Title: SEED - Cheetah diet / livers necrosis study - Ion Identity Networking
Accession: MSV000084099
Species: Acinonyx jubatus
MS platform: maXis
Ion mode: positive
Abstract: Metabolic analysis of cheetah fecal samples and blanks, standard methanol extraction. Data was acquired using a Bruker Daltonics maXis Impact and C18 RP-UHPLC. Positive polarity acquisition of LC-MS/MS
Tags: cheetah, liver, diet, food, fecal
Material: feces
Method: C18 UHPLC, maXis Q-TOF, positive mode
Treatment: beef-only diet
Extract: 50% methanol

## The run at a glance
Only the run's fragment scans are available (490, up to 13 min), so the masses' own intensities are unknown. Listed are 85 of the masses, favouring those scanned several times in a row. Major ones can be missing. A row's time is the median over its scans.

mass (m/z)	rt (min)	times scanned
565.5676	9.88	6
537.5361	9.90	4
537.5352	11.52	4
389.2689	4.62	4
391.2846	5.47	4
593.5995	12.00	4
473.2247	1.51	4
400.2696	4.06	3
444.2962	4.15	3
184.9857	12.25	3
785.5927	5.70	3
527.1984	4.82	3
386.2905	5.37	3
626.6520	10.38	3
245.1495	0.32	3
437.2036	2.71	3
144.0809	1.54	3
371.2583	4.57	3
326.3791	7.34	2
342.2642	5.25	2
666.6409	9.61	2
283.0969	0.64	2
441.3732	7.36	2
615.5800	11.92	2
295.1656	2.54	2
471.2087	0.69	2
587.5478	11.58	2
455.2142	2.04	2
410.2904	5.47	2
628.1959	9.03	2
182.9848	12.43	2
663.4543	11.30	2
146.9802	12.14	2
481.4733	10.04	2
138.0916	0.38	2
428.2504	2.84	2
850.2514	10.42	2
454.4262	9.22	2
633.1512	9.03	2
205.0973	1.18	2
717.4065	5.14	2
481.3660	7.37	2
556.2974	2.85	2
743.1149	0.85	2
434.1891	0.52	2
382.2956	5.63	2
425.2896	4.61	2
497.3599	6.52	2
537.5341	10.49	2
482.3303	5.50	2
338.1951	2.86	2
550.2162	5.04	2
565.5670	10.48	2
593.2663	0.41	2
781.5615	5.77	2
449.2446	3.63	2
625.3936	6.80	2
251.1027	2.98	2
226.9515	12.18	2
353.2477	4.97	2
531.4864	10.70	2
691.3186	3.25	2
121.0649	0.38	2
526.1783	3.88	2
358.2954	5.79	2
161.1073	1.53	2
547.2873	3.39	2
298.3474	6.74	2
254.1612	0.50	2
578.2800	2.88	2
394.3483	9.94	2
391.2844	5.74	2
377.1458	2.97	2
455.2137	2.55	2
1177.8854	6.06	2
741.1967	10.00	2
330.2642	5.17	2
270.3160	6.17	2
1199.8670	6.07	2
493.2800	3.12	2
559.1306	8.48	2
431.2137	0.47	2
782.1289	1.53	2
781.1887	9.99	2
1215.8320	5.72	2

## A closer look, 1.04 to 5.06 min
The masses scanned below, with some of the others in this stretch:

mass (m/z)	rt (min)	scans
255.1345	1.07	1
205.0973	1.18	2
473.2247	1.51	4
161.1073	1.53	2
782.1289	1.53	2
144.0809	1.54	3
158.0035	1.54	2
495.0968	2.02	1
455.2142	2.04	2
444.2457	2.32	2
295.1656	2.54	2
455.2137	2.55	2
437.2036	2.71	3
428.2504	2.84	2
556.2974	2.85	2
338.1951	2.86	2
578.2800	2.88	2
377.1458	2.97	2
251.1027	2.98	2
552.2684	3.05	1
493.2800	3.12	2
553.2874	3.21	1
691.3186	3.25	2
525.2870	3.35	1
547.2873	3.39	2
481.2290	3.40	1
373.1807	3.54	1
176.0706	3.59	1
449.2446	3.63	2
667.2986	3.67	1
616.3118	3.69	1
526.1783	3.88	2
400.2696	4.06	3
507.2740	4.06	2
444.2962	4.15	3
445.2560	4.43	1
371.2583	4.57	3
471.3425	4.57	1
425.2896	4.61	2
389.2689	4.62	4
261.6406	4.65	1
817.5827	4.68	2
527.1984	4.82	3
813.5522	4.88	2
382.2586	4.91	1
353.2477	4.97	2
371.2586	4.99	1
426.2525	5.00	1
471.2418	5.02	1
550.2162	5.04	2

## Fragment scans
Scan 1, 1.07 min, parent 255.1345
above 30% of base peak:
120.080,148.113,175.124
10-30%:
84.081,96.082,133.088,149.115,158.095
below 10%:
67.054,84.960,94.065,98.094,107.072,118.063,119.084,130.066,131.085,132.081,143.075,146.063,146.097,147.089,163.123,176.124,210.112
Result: Ion C12H19N2O4+, likely [M+H]+ of C12H18N2O4; structure open.

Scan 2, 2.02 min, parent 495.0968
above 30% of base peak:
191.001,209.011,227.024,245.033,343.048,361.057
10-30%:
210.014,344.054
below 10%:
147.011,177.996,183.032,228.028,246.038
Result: Formula candidates: C23H19N4O7S+, score 0.15. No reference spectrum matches.

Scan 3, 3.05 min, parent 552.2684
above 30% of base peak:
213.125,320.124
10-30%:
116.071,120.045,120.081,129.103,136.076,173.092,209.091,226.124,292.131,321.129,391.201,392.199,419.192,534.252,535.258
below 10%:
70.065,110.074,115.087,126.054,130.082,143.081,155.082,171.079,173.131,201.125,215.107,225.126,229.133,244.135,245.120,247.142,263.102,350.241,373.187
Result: Small ions: 173.092 C7H13N2O3+, 136.076 C8H10NO+, 129.103 C6H13N2O+, 120.081 C8H10N+, 116.071 C5H10NO2+. No confident formula. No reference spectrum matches.

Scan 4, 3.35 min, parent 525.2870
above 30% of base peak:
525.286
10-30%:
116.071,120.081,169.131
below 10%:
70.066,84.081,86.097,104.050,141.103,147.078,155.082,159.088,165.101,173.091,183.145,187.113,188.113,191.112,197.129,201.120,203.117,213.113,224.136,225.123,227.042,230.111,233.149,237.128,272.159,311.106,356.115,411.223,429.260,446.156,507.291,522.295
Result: Small ions: 155.082 C7H11N2O2+, 141.103 C7H13N2O+, 120.081 C8H10N+, 116.071 C5H10NO2+, 86.097 C5H12N+. Possible markers: 120.081 (phenylalanine immonium), 86.097 (leucine or isoleucine immonium). No confident formula. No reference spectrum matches.

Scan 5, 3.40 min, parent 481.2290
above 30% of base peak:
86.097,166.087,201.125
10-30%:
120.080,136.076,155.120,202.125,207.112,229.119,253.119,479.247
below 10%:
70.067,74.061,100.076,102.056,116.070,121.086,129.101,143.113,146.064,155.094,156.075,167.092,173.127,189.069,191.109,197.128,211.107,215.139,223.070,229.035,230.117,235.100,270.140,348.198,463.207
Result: Ion C22H33N4O8+, likely [M+H]+ of C22H32N4O8; structure open. Class: Polypeptides.
Chance of each structure for C22H32N4O8 [M+H]+:
  CC(C)CC(NC(=O)C(N)CC(=O)O)C(=O)NC(CO)C(=O)NC(Cc1ccccc1)C(=O)O (in silico): 8%
  CCC(C)C(NC(=O)C(N)CC(=O)O)C(=O)NC(CO)C(=O)NC(Cc1ccccc1)C(=O)O (in silico): 6%
  none of these: 86%

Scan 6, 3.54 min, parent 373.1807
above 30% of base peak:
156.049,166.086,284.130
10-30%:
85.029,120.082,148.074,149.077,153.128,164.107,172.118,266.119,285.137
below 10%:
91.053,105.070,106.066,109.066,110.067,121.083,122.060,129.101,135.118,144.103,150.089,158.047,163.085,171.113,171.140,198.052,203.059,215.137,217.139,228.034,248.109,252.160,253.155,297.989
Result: Small ions: 166.086 C9H12NO2+, 164.107 C10H14NO+, 153.128 C10H17O+, 105.070 C8H9+, 85.029 C4H5O2+. No confident formula. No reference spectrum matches.

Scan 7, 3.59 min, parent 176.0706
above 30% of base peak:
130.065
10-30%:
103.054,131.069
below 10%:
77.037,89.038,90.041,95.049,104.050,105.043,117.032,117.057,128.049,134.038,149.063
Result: Mass differences fit CH2O2 to 130.065. [M+H]+ of C10H9NO2, probably Indole-3-acetic acid, O=C(O)Cc1c[nH]c2ccccc12. Class: Indoles and derivatives.
Chance of each structure for C10H9NO2 [M+H]+:
  Indole-3-acetic acid, O=C(O)Cc1c[nH]c2ccccc12: 71%
  none of these: 29%

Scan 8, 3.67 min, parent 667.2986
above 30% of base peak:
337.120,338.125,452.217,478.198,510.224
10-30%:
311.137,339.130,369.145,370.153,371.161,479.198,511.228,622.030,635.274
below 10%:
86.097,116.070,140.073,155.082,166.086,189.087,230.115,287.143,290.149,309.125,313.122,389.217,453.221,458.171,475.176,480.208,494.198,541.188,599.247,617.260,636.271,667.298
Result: Mass differences fit CH4O to 635.274. Ion C34H43N4O10+, likely [M+H]+ of C34H42N4O10; structure open. Class: Tetrapyrroles and derivatives.
Chance of each structure for C34H42N4O10 [M+H]+:
  COC(=O)C1C(=O)c2c([nH]c(CC3NC(=O)C(C)=C3CCO)c2C)C1c1[nH]c(CC2NC(=O)C(C(O)CO)=C2C)c(C)c1CCC(=O)O (in silico): 16%
  none of these: 84%

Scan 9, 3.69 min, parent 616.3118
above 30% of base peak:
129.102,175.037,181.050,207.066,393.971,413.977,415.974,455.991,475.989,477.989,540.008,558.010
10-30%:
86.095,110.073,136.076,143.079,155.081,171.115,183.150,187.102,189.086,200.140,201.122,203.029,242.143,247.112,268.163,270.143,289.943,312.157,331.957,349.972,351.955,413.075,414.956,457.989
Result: Small ions: 155.081 C7H11N2O2+, 129.102 C6H13N2O+. No confident formula. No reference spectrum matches.

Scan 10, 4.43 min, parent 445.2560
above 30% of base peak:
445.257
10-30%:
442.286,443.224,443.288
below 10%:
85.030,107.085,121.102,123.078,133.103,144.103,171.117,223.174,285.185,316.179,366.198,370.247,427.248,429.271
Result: Best ion formula, uncertain: C24H38NaO6+.

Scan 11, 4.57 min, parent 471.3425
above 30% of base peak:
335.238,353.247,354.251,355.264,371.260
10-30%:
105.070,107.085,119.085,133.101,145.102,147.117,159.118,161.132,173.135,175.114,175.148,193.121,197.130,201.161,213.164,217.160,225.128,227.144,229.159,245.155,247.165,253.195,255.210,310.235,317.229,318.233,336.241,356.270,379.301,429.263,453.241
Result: Small ions: 161.132 C12H17+, 147.117 C11H15+, 133.101 C10H13+, 107.085 C8H11+, 105.070 C8H9+. Formula candidates: C25H47N2O6+, score 0.11. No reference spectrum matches.

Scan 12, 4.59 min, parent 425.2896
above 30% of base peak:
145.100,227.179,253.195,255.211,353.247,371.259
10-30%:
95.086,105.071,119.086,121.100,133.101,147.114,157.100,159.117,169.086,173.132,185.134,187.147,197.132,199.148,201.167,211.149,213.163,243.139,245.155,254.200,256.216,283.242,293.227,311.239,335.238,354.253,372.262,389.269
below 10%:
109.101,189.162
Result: Mass differences fit 2 H2O to 389.269, 3 H2O to 371.259. Ion C24H41O6+, likely [M+H]+ of C24H40O6; structure open. Class: Steroids and steroid derivatives.

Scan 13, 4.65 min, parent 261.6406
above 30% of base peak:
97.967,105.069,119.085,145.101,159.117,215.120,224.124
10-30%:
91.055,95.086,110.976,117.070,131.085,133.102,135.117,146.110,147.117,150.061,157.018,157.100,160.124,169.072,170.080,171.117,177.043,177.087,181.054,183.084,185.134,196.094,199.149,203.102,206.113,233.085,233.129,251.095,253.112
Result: No confident formula. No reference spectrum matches.

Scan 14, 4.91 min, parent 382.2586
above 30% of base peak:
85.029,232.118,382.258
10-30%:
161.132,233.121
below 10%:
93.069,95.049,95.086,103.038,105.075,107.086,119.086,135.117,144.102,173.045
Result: Ion C21H36NO5+, likely [M+H]+ of C21H35NO5; structure open.

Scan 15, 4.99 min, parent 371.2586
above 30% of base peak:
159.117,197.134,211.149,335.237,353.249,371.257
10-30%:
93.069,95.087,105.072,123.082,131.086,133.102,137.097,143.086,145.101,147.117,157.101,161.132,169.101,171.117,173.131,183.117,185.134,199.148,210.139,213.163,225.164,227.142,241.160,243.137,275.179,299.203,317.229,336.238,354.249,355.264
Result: Mass differences fit H2O to 353.249, 2 H2O to 335.237. Ion C24H35O3+, likely [M+H-2H2O]+ of C24H38O5; structure open. Class: Steroids and steroid derivatives.
Chance of each structure for C24H38O5 [M+H-2H2O]+:
  CC(CCC(=O)O)C1CCC2C3C(=CC(O)C12C)C1(C)CCC(O)CC1CC3O: 12%
  CC(CCC(=O)O)C1CCC2C3C(=O)C(O)C4CC(O)CCC4(C)C3CCC12C: 10%
  CC(CCC(=O)O)C1CCC2C3C(O)C=C4CC(O)CCC4(C)C3C(O)CC12C: 3%
  none of these: 75%

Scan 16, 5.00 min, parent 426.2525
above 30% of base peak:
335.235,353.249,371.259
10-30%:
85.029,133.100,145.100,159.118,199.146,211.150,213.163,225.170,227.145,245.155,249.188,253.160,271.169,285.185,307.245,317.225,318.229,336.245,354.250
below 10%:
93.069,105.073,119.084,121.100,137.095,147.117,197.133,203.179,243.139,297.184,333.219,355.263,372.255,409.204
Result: Small ions: 159.118 C12H15+, 147.117 C11H15+, 85.029 C4H5O2+. No confident formula. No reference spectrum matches.

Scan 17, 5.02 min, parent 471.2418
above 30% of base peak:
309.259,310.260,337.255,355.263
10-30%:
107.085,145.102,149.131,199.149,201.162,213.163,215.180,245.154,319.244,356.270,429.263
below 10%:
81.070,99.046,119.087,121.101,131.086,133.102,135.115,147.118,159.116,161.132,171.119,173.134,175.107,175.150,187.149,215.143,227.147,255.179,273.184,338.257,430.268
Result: Ion C24H39O7S+, likely [M+H]+ of C24H38O7S; structure open.

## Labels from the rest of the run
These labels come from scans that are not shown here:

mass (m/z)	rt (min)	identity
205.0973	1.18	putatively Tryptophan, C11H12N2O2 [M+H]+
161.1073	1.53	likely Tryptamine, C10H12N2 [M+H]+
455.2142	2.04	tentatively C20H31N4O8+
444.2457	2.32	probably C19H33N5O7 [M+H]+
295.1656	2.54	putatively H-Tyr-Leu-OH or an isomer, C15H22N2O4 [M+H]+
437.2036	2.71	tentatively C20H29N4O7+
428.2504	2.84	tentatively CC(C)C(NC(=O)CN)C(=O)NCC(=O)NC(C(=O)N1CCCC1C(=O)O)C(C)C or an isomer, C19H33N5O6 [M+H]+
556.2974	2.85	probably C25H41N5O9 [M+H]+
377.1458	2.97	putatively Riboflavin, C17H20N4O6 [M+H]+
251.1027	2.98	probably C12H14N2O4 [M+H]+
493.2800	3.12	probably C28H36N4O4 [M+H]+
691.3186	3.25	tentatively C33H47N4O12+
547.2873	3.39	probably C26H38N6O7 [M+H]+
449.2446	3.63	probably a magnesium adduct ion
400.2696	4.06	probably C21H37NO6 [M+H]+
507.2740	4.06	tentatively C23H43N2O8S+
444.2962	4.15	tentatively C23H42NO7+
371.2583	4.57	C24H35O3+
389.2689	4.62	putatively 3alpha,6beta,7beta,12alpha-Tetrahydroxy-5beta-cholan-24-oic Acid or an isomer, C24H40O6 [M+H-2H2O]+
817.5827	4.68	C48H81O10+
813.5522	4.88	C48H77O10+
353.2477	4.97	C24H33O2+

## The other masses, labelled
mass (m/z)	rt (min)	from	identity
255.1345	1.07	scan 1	probably C12H18N2O4 [M+H]+
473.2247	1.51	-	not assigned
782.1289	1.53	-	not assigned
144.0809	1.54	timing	probably [M+H-NH3]+ of the molecule that gives 161.1073 (likely Tryptamine)
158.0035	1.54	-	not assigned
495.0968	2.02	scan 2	not assigned
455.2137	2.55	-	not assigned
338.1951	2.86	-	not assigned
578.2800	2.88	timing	probably [M+Na]+ of the molecule that gives 556.2974 (C25H41N5O9)
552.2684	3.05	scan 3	not assigned
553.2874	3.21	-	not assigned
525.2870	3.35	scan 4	not assigned
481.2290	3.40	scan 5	probably C22H32N4O8 [M+H]+
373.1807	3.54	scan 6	not assigned
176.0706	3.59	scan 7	likely Indole-3-acetic acid, C10H9NO2 [M+H]+
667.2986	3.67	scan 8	probably C34H42N4O10 [M+H]+
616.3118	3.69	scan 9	not assigned
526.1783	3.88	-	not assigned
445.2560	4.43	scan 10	tentatively C24H38NaO6+
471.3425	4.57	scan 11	not assigned
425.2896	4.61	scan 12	probably C24H40O6 [M+H]+
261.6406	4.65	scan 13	not assigned
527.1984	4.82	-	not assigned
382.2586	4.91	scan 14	probably C21H35NO5 [M+H]+
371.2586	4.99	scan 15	probably C24H38O5 [M+H-2H2O]+
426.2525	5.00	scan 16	not assigned
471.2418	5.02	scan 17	probably C24H38O7S [M+H]+
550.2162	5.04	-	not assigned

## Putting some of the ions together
- At 1.53 min, 2 masses probably come from one molecule, likely Tryptamine (C10H12N2): 161.1073 [M+H]+ and 144.0809 [M+H-NH3]+.
- At 2.85 min, 2 masses probably come from one molecule, C25H41N5O9: 556.2974 [M+H]+ and 578.2800 [M+Na]+.